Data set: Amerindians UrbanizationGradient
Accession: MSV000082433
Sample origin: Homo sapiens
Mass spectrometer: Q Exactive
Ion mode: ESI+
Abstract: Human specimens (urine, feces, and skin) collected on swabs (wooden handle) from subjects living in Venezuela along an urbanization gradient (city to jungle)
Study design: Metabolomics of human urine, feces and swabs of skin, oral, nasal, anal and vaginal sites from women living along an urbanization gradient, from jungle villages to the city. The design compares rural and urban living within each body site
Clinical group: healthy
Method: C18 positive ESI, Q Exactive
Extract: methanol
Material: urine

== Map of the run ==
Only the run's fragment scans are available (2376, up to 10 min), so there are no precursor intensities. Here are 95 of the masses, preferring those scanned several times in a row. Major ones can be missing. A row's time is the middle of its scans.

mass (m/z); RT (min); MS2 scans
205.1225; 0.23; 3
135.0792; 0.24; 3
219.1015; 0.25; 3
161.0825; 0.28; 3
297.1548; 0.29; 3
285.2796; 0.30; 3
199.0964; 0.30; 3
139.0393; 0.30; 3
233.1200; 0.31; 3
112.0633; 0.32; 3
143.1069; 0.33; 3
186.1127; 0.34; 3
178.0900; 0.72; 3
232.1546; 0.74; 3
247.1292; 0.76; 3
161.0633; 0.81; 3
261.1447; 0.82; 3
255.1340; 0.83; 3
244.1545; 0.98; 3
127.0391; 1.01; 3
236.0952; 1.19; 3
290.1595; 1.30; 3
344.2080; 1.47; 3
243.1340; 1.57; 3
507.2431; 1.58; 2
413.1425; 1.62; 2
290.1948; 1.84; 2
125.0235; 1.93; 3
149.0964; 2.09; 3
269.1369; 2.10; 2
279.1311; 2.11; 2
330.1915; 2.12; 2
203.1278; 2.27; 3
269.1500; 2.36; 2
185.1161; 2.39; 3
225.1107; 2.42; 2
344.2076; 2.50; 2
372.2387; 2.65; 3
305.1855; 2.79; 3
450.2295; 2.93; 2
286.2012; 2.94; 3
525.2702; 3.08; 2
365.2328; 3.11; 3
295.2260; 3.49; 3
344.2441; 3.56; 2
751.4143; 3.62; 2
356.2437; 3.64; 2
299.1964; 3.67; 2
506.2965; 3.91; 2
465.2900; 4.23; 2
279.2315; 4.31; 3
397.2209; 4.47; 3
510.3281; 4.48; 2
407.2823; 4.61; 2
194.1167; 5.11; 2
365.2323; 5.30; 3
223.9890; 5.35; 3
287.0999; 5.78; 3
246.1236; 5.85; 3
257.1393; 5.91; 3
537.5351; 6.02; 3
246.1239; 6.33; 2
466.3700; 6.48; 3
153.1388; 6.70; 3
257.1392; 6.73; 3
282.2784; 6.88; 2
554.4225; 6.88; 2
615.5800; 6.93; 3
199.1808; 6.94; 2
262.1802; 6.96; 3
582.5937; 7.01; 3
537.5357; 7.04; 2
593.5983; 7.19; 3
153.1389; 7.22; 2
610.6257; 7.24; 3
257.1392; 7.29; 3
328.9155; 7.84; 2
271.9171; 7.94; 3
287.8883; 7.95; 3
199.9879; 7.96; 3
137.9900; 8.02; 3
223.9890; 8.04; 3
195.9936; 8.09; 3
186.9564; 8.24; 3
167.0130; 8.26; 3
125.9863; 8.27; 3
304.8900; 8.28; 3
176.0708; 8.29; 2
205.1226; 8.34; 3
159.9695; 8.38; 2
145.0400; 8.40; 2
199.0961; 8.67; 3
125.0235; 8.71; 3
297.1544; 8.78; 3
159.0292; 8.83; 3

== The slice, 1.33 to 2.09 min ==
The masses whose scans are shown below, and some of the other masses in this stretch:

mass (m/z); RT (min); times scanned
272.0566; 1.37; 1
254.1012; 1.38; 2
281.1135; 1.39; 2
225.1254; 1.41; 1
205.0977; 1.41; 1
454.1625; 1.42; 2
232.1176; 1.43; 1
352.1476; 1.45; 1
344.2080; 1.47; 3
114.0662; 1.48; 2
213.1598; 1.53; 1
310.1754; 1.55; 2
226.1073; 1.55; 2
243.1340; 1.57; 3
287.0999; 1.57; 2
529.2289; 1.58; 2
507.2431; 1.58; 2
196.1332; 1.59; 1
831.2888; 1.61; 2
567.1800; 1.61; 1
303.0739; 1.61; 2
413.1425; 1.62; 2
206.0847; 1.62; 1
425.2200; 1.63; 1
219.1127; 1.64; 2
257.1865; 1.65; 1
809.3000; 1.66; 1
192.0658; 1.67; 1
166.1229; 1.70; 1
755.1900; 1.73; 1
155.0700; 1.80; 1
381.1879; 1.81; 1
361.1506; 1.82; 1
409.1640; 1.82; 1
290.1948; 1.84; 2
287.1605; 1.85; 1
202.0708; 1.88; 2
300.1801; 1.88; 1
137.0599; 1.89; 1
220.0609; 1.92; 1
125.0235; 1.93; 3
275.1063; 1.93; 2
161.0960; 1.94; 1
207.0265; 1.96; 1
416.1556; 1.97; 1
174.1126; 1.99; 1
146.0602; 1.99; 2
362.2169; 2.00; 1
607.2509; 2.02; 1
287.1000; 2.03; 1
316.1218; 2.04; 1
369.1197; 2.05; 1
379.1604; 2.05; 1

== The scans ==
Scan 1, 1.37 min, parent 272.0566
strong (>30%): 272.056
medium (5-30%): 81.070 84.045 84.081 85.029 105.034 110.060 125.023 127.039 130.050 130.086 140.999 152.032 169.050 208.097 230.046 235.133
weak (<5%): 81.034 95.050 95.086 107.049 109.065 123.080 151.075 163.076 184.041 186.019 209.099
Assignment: C9H15NNaO5S+; most likely C9H15NO5S as [M+Na]+. No structure assigned. Class: Carboxylic acids and derivatives. This ion alone may not settle the call.
Peak assignments:
m/z 272.056 precursor
m/z 230.046 C7H13NNaO4S+ loss of C2H2O
m/z 186.019 C5H9NNaO3S+ loss of C4H6O2
m/z 184.041 C6H11NNaO2S+ loss of C3H4O3
m/z 169.050 C8H9O4+
m/z 152.032 C5H7NNaO3+ loss of C4H8O2S
m/z 140.999 C4H6NaO2S+ loss of C5H9NO3
m/z 130.086 C6H12NO2+ loss of C3H3NaO3S
m/z 130.050 C5H8NO3+ loss of C4H7NaO2S
m/z 127.039 C6H7O3+ loss of C3H8NNaO2S
m/z 125.023 C6H5O3+
m/z 123.080 C8H11O+ loss of CH4NNaO4S
m/z 110.060 C6H8NO+ loss of C3H7NaO4S
m/z 109.065 C7H9O+ loss of C2H6NNaO4S
m/z 107.049 C7H7O+
m/z 105.034 C7H5O+
m/z 95.086 C7H11+ loss of C2H4NNaO5S
m/z 95.050 C6H7O+ loss of C3H8NNaO4S
m/z 85.029 C4H5O2+ loss of C5H10NNaO3S
m/z 84.081 C5H10N+ loss of C4H5NaO5S
m/z 84.045 C4H6NO+ loss of C5H9NaO4S
m/z 81.070 C6H9+ loss of C3H6NNaO5S
m/z 81.034 C5H5O+ loss of C4H10NNaO4S

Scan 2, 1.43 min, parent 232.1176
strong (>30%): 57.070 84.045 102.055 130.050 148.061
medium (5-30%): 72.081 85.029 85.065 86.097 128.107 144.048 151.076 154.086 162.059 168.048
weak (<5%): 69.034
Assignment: C10H18NO5+; most likely C10H17NO5 as [M+H]+. No structure assigned. Class: Carboxylic acids and derivatives.
Possible structures for C10H17NO5 [M+H]+ (probability):
CC(C)CC(=O)NC(CCC(=O)O)C(=O)O, p=18%
2-(2-methylbutanoylamino)pentanedioic acid, CCC(C)C(=O)NC(CCC(=O)O)C(=O)O, p=10%
something else, p=72%
Peak assignments:
m/z 154.086 C8H12NO2+ loss of C2H6O3
m/z 151.076 C9H11O2+
m/z 148.061 C5H10NO4+ loss of C5H8O
m/z 130.050 C5H8NO3+ loss of C5H10O2
m/z 128.107 C7H14NO+ loss of C3H4O4
m/z 102.055 C4H8NO2+ loss of C6H10O3
m/z 86.097 C5H12N+ loss of C5H6O5
m/z 85.065 C5H9O+ loss of C5H9NO4
m/z 85.029 C4H5O2+ loss of C6H13NO3
m/z 84.045 C4H6NO+ loss of C6H12O4
m/z 72.081 C4H10N+ loss of C6H8O5
m/z 69.034 C4H5O+ loss of C6H13NO4
m/z 57.070 C4H9+ loss of C6H9NO5

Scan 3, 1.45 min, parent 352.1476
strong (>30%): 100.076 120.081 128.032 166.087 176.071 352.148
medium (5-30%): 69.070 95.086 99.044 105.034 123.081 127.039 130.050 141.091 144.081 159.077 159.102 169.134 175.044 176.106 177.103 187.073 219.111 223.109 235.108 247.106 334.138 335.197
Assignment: Best ion formula, uncertain: C14H23N3NaO6+.
Peak assignments:
m/z 352.148 precursor
m/z 334.138 C14H21N3NaO5+ loss of H2O
m/z 247.106 C11H16N2NaO3+ loss of C3H7NO3
m/z 235.108 C12H15N2O3+
m/z 223.109 C11H15N2O3+ loss of C3H8NNaO3
m/z 219.111 C10H16N2NaO2+ loss of C4H7NO4
m/z 177.103 C10H13N2O+ loss of C4H10NNaO5
m/z 176.106 C11H14NO+ loss of C3H9N2NaO5
m/z 176.071 C10H10NO2+
m/z 169.134 C9H17N2O+ loss of C5H6NNaO5
m/z 166.087 C9H12NO2+ loss of C5H11N2NaO4
m/z 159.102 C8H15O3+ loss of C6H8N3NaO3
m/z 159.077 C6H11N2O3+ loss of C8H12NNaO3
m/z 144.081 C10H10N+
m/z 141.091 C8H13O2+
m/z 130.050 C5H8NO3+
m/z 128.032 C3H7NNaO3+
m/z 127.039 C6H7O3+
m/z 123.081 C8H11O+
m/z 120.081 C8H10N+
m/z 105.034 C7H5O+
m/z 100.076 C5H10NO+
m/z 99.044 C5H7O2+
m/z 95.086 C7H11+
m/z 69.070 C5H9+

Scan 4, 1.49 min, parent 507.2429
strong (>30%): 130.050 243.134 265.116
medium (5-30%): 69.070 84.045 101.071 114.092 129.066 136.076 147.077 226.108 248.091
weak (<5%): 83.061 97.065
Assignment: Ion formula C22H36N4NaO8+; adduct and structure open. Class: Carboxylic acids and derivatives. This ion alone may not settle the call.
Peak assignments:
m/z 265.116 C11H18N2NaO4+
m/z 243.134 C11H19N2O4+
m/z 226.108 C11H16NO4+
m/z 147.077 C5H11N2O3+
m/z 136.076 C8H10NO+
m/z 130.050 C5H8NO3+
m/z 129.066 C5H9N2O2+
m/z 114.092 C6H12NO+
m/z 101.071 C4H9N2O+
m/z 97.065 C6H9O+
m/z 84.045 C4H6NO+
m/z 83.061 C4H7N2+
m/z 69.070 C5H9+

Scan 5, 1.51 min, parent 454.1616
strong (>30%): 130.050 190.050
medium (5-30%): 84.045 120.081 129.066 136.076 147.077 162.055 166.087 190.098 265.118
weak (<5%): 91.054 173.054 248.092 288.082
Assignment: Best ion formula, uncertain: C18H29N3NaO7S+. This ion alone may not settle the call.
Peak assignments:
m/z 265.118 C13H17N2O4+ loss of C5H12NNaO3S
m/z 190.098 C10H12N3O+
m/z 173.054 C4H10N2NaO4+
m/z 166.087 C9H12NO2+
m/z 162.055 C9H8NO2+
m/z 147.077 C5H11N2O3+
m/z 136.076 C8H10NO+
m/z 130.050 C5H8NO3+
m/z 129.066 C5H9N2O2+
m/z 120.081 C8H10N+
m/z 91.054 C7H7+
m/z 84.045 C4H6NO+

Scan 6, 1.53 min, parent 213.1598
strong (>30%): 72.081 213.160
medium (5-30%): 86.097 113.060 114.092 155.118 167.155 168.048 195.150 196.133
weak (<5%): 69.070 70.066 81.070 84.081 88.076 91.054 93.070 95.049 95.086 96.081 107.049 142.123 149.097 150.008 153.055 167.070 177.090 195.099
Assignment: Ion formula C11H21N2O2+; adduct and structure open.
Peak assignments:
m/z 213.160 precursor
m/z 196.133 C11H18NO2+ loss of NH3
m/z 195.150 C11H19N2O+ loss of H2O
m/z 167.155 C10H19N2+ loss of CH2O2
m/z 155.118 C8H15N2O+ loss of C3H6O
m/z 149.097 C10H13O+
m/z 142.123 C8H16NO+ loss of C3H5NO
m/z 114.092 C6H12NO+ loss of C5H9NO
m/z 113.060 C6H9O2+ loss of C5H12N2
m/z 107.049 C7H7O+
m/z 96.081 C6H10N+ loss of C5H11NO2
m/z 95.086 C7H11+ loss of C4H10N2O2
m/z 95.049 C6H7O+ loss of C5H14N2O
m/z 93.070 C7H9+ loss of C4H12N2O2
m/z 91.054 C7H7+
m/z 88.076 C4H10NO+ loss of C7H11NO
m/z 86.097 C5H12N+ loss of C6H9NO2
m/z 84.081 C5H10N+ loss of C6H11NO2
m/z 81.070 C6H9+ loss of C5H12N2O2
m/z 72.081 C4H10N+ loss of C7H11NO2
m/z 70.066 C4H8N+ loss of C7H13NO2
m/z 69.070 C5H9+ loss of C6H12N2O2

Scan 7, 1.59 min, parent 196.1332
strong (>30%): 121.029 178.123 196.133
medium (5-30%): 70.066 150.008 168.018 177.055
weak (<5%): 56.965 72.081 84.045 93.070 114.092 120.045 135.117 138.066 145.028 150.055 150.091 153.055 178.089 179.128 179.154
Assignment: Ion formula C11H18NO2+; adduct and structure open.
Peak assignments:
m/z 196.133 precursor
m/z 178.123 C11H16NO+ loss of H2O
m/z 150.091 C9H12NO+ loss of C2H6O
m/z 135.117 C10H15+ loss of CH3NO2
m/z 114.092 C6H12NO+ loss of C5H6O
m/z 93.070 C7H9+ loss of C4H9NO2
m/z 84.045 C4H6NO+ loss of C7H12O
m/z 72.081 C4H10N+ loss of C7H8O2
m/z 70.066 C4H8N+ loss of C7H10O2

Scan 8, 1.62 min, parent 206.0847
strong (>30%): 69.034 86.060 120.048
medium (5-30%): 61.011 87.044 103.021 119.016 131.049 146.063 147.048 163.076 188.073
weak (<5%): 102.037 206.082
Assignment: C8H16NO3S+; most likely C8H15NO3S as [M+H]+. No structure assigned.
Peak assignments:
m/z 188.073 C8H14NO2S+ loss of H2O
m/z 147.048 C6H11O2S+ loss of C2H5NO
m/z 146.063 C6H12NOS+ loss of C2H4O2
m/z 120.048 C4H10NOS+ loss of C4H6O2
m/z 119.016 C4H7O2S+ loss of C4H9NO
m/z 103.021 C4H7OS+ loss of C4H9NO2
m/z 102.037 C4H8NS+ loss of C4H8O3
m/z 87.044 C4H7O2+ loss of C4H9NOS
m/z 86.060 C4H8NO+ loss of C4H8O2S
m/z 69.034 C4H5O+ loss of C4H11NO2S
m/z 61.011 C2H5S+ loss of C6H11NO3

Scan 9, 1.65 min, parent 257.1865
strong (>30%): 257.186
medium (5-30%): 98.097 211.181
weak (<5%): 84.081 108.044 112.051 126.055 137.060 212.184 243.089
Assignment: C13H25N2O3+; most likely C13H24N2O3 as [M+H]+. No structure assigned. Class: Carboxylic acids and derivatives.
Peak assignments:
m/z 257.186 precursor
m/z 211.181 C12H23N2O+ loss of CH2O2
m/z 137.060 C8H9O2+
m/z 126.055 C6H8NO2+ loss of C7H17NO
m/z 108.044 C6H6NO+
m/z 98.097 C6H12N+ loss of C7H13NO3
m/z 84.081 C5H10N+ loss of C8H15NO3

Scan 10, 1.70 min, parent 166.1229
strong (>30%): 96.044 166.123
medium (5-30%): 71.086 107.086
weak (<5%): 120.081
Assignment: Ion formula C10H16NO+; adduct and structure open.
Peak assignments:
m/z 166.123 precursor
m/z 120.081 C8H10N+ loss of C2H6O
m/z 107.086 C8H11+ loss of C2H5NO
m/z 96.044 C5H6NO+ loss of C5H10
m/z 71.086 C5H11+ loss of C5H5NO

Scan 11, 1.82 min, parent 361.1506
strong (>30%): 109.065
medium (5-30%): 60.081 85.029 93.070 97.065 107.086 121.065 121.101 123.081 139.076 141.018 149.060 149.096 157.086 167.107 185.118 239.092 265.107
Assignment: C16H25O9+; most likely C16H24O9 as [M+H]+. No structure assigned.
Peak assignments:
m/z 265.107 C14H17O5+
m/z 239.092 C12H15O5+ loss of C4H10O4
m/z 185.118 C10H17O3+ loss of C6H8O6
m/z 167.107 C10H15O2+ loss of C6H10O7
m/z 157.086 C8H13O3+
m/z 149.096 C10H13O+
m/z 149.060 C9H9O2+
m/z 141.018 C6H5O4+
m/z 139.076 C8H11O2+
m/z 123.081 C8H11O+
m/z 121.101 C9H13+
m/z 121.065 C8H9O+
m/z 109.065 C7H9O+
m/z 107.086 C8H11+
m/z 97.065 C6H9O+
m/z 93.070 C7H9+
m/z 85.029 C4H5O2+

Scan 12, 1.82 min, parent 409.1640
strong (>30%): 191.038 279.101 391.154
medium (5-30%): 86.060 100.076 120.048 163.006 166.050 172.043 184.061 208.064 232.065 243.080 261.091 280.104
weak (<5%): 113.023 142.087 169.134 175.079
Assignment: C16H29N2O8S+; most likely C16H28N2O8S as [M+H]+. No structure assigned.
Peak assignments:
m/z 391.154 C16H27N2O7S+ loss of H2O
m/z 279.101 C10H19N2O5S+ loss of C6H10O3
m/z 261.091 C10H17N2O4S+ loss of C6H12O4
m/z 243.080 C10H15N2O3S+ loss of C6H14O5
m/z 232.065 C9H14NO4S+ loss of C7H15NO4
m/z 208.064 C7H14NO4S+
m/z 191.038 C7H11O4S+
m/z 184.061 C8H10NO4+
m/z 175.079 C8H15O2S+
m/z 172.043 C7H10NO2S+
m/z 169.134 C9H17N2O+
m/z 166.050 C8H8NO3+
m/z 163.006 C5H7O4S+
m/z 142.087 C7H12NO2+
m/z 120.048 C4H10NOS+
m/z 113.023 C5H5O3+
m/z 100.076 C5H10NO+
m/z 86.060 C4H8NO+

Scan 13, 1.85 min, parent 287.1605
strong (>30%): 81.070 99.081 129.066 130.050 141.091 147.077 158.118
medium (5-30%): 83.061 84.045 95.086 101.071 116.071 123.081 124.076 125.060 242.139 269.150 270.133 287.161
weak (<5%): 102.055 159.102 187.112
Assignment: C13H23N2O5+; most likely C13H22N2O5 as [M+H]+. No structure assigned. Class: Carboxylic acids and derivatives.
Peak assignments:
m/z 287.161 precursor
m/z 270.133 C13H20NO5+ loss of NH3
m/z 269.150 C13H21N2O4+ loss of H2O
m/z 242.139 C12H20NO4+ loss of CH3NO
m/z 159.102 C8H15O3+ loss of C5H8N2O2
m/z 158.118 C8H16NO2+ loss of C5H7NO3
m/z 147.077 C5H11N2O3+ loss of C8H12O2
m/z 141.091 C8H13O2+ loss of C5H10N2O3
m/z 130.050 C5H8NO3+ loss of C8H15NO2
m/z 129.066 C5H9N2O2+ loss of C8H14O3
m/z 125.060 C7H9O2+ loss of C6H14N2O3
m/z 124.076 C7H10NO+ loss of C6H13NO4
m/z 123.081 C8H11O+ loss of C5H12N2O4
m/z 116.071 C5H10NO2+ loss of C8H13NO3
m/z 102.055 C4H8NO2+ loss of C9H15NO3
m/z 101.071 C4H9N2O+ loss of C9H14O4
m/z 99.081 C6H11O+ loss of C7H12N2O4
m/z 95.086 C7H11+ loss of C6H12N2O5
m/z 84.045 C4H6NO+
m/z 83.061 C4H7N2+
m/z 81.070 C6H9+

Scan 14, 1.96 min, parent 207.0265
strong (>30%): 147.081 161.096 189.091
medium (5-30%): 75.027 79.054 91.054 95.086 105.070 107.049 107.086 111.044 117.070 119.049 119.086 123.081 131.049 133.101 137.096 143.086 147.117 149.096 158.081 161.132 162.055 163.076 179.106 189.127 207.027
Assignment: Ion formula C8H8NaO5+; adduct and structure open. This ion alone may not settle the call. Some main peaks are unassigned, so the spectrum may be mixed.

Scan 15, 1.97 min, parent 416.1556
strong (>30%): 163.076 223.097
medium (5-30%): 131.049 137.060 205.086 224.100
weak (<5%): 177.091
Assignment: C18H26NO10+; most likely C18H22O10 as [M+NH4]+. No structure assigned. Class: Organooxygen compounds.
Possible structures for C18H22O10 [M+NH4]+ (probability):
COc1cc(CC2CCC(=O)O2)ccc1OC1OC(C(=O)O)C(O)C(O)C1O, p=25%
COc1ccc(CC2CCC(=O)O2)cc1OC1OC(C(=O)O)C(O)C(O)C1O, p=7%
something else, p=68%
Peak assignments:
m/z 223.097 C12H15O4+ loss of C6H11NO6
m/z 205.086 C12H13O3+
m/z 177.091 C11H13O2+
m/z 163.076 C10H11O2+
m/z 137.060 C8H9O2+
m/z 131.049 C9H7O+

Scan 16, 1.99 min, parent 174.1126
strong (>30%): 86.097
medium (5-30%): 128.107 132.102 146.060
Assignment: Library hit: N-acetyl-l-leucine; C8H15NO3; [M+H]+; CC(=O)NC(CC(C)C)C(=O)O. The spectrum does not separate it from N-Acetyl-D-allo-isoleucine (CCC(C)C(NC(C)=O)C(=O)O). (Carboxylic acids and derivatives).
Peak assignments:
m/z 132.102 C6H14NO2+ loss of C2H2O
m/z 128.107 C7H14NO+ loss of CH2O2
m/z 86.097 C5H12N+ loss of C3H4O3

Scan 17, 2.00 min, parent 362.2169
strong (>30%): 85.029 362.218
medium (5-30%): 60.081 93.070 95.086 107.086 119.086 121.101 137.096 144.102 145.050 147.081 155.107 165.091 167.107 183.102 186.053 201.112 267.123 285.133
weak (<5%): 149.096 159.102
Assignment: [M+H]+ of CAR 10:1;O3, C17H31NO7.
Peak assignments:
m/z 362.218 precursor
m/z 285.133 C14H21O6+
m/z 267.123 C14H19O5+
m/z 201.112 C10H17O4+ loss of C7H15NO3
m/z 186.053 C8H10O5+•
m/z 183.102 C10H15O3+ loss of C7H17NO4
m/z 167.107 C10H15O2+ loss of C7H17NO5
m/z 165.091 C10H13O2+
m/z 159.102 C8H15O3+
m/z 155.107 C9H15O2+
m/z 149.096 C10H13O+
m/z 147.081 C10H11O+
m/z 145.050 C6H9O4+
m/z 144.102 C7H14NO2+
m/z 137.096 C9H13O+
m/z 121.101 C9H13+
m/z 119.086 C9H11+
m/z 107.086 C8H11+
m/z 95.086 C7H11+
m/z 93.070 C7H9+
m/z 85.029 C4H5O2+
m/z 60.081 C3H10N+

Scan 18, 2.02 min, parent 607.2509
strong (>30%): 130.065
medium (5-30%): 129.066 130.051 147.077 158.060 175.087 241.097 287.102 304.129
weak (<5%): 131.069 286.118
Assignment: Ion formula C30H35N6O8+; adduct and structure open. Class: Carboxylic acids and derivatives.
Peak assignments:
m/z 304.129 C15H18N3O4+
m/z 286.118 C15H16N3O3+
m/z 241.097 C14H13N2O2+
m/z 175.087 C10H11N2O+
m/z 158.060 C10H8NO+
m/z 147.077 C5H11N2O3+
m/z 130.065 C9H8N+
m/z 130.051 C5H8NO3+
m/z 129.066 C5H9N2O2+

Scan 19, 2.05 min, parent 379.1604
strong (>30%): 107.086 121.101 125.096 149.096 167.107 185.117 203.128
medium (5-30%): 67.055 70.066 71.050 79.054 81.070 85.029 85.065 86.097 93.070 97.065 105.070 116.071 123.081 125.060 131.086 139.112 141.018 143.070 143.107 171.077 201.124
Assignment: Precursor ion composition C16H27O10+; no structure assigned.
Peak assignments:
m/z 203.128 C10H19O4+ loss of C6H8O6
m/z 185.117 C10H17O3+ loss of C6H10O7
m/z 167.107 C10H15O2+
m/z 149.096 C10H13O+
m/z 143.107 C8H15O2+
m/z 143.070 C7H11O3+
m/z 141.018 C6H5O4+
m/z 139.112 C9H15O+
m/z 131.086 C10H11+
m/z 125.096 C8H13O+
m/z 125.060 C7H9O2+
m/z 123.081 C8H11O+
m/z 121.101 C9H13+
m/z 107.086 C8H11+
m/z 105.070 C8H9+
m/z 97.065 C6H9O+
m/z 93.070 C7H9+
m/z 85.065 C5H9O+
m/z 85.029 C4H5O2+
m/z 81.070 C6H9+
m/z 79.054 C6H7+
m/z 71.050 C4H7O+
m/z 67.055 C5H7+

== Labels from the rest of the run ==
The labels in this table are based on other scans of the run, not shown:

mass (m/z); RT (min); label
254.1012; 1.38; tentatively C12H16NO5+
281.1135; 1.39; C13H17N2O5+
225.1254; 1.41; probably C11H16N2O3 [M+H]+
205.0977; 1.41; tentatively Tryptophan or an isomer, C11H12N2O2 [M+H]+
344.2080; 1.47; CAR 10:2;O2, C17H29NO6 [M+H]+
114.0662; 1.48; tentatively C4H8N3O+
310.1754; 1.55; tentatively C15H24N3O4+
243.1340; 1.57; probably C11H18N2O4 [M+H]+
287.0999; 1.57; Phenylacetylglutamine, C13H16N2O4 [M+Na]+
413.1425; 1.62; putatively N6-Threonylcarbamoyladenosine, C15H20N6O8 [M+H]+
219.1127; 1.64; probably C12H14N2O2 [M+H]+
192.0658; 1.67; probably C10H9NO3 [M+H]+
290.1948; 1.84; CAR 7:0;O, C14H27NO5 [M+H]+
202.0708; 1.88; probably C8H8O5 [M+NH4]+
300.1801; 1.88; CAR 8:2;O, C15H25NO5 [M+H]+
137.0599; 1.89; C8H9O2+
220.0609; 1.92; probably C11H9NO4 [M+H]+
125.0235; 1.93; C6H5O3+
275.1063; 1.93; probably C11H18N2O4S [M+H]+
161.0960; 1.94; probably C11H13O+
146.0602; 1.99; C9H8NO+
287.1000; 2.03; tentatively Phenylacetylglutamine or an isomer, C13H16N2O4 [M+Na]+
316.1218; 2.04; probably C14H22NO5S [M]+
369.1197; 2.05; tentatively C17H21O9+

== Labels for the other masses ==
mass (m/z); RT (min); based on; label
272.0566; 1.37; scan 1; probably C9H15NO5S [M+Na]+
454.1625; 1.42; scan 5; tentatively C18H29N3NaO7S+
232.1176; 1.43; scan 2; probably C10H17NO5 [M+H]+
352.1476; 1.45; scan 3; tentatively C14H23N3NaO6+
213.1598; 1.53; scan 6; C11H21N2O2+
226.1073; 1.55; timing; probably [M+H-NH3]+ of the molecule that gives 243.1340 (C11H18N2O4)
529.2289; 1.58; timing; probably [2M+H]+ of the molecule that gives 287.0999 (Phenylacetylglutamine)
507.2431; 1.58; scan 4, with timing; probably [2M+Na]+ of the molecule that gives 243.1340 (C11H18N2O4)
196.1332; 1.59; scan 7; C11H18NO2+
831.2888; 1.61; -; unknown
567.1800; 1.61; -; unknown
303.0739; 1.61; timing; probably [M+K]+ of the molecule that gives 287.0999 (Phenylacetylglutamine)
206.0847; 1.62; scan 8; probably C8H15NO3S [M+H]+
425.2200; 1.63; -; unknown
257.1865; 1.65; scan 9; probably C13H24N2O3 [M+H]+
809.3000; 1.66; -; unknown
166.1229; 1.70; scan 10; C10H16NO+
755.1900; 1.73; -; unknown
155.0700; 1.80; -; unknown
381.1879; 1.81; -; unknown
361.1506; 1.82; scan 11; probably C16H24O9 [M+H]+
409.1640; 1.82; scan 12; probably C16H28N2O8S [M+H]+
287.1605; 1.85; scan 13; probably C13H22N2O5 [M+H]+
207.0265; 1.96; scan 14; probably C8H8NaO5+ (the spectrum may be mixed)
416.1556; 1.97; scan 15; probably C18H22O10 [M+NH4]+
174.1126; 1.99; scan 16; putatively N-acetyl-l-leucine or an isomer, C8H15NO3 [M+H]+
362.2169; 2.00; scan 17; CAR 10:1;O3, C17H31NO7 [M+H]+
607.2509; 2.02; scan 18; C30H35N6O8+
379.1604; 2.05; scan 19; C16H27O10+

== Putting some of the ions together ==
- At 1.57 min, 3 masses probably come from one molecule, C11H18N2O4: 243.1340 [M+H]+, 507.2431 [2M+Na]+ and 226.1073 [M+H-NH3]+.
- At 1.57 min, 3 masses probably come from one molecule, Phenylacetylglutamine (C13H16N2O4): 287.0999 [M+Na]+, 303.0739 [M+K]+ and 529.2289 [2M+H]+.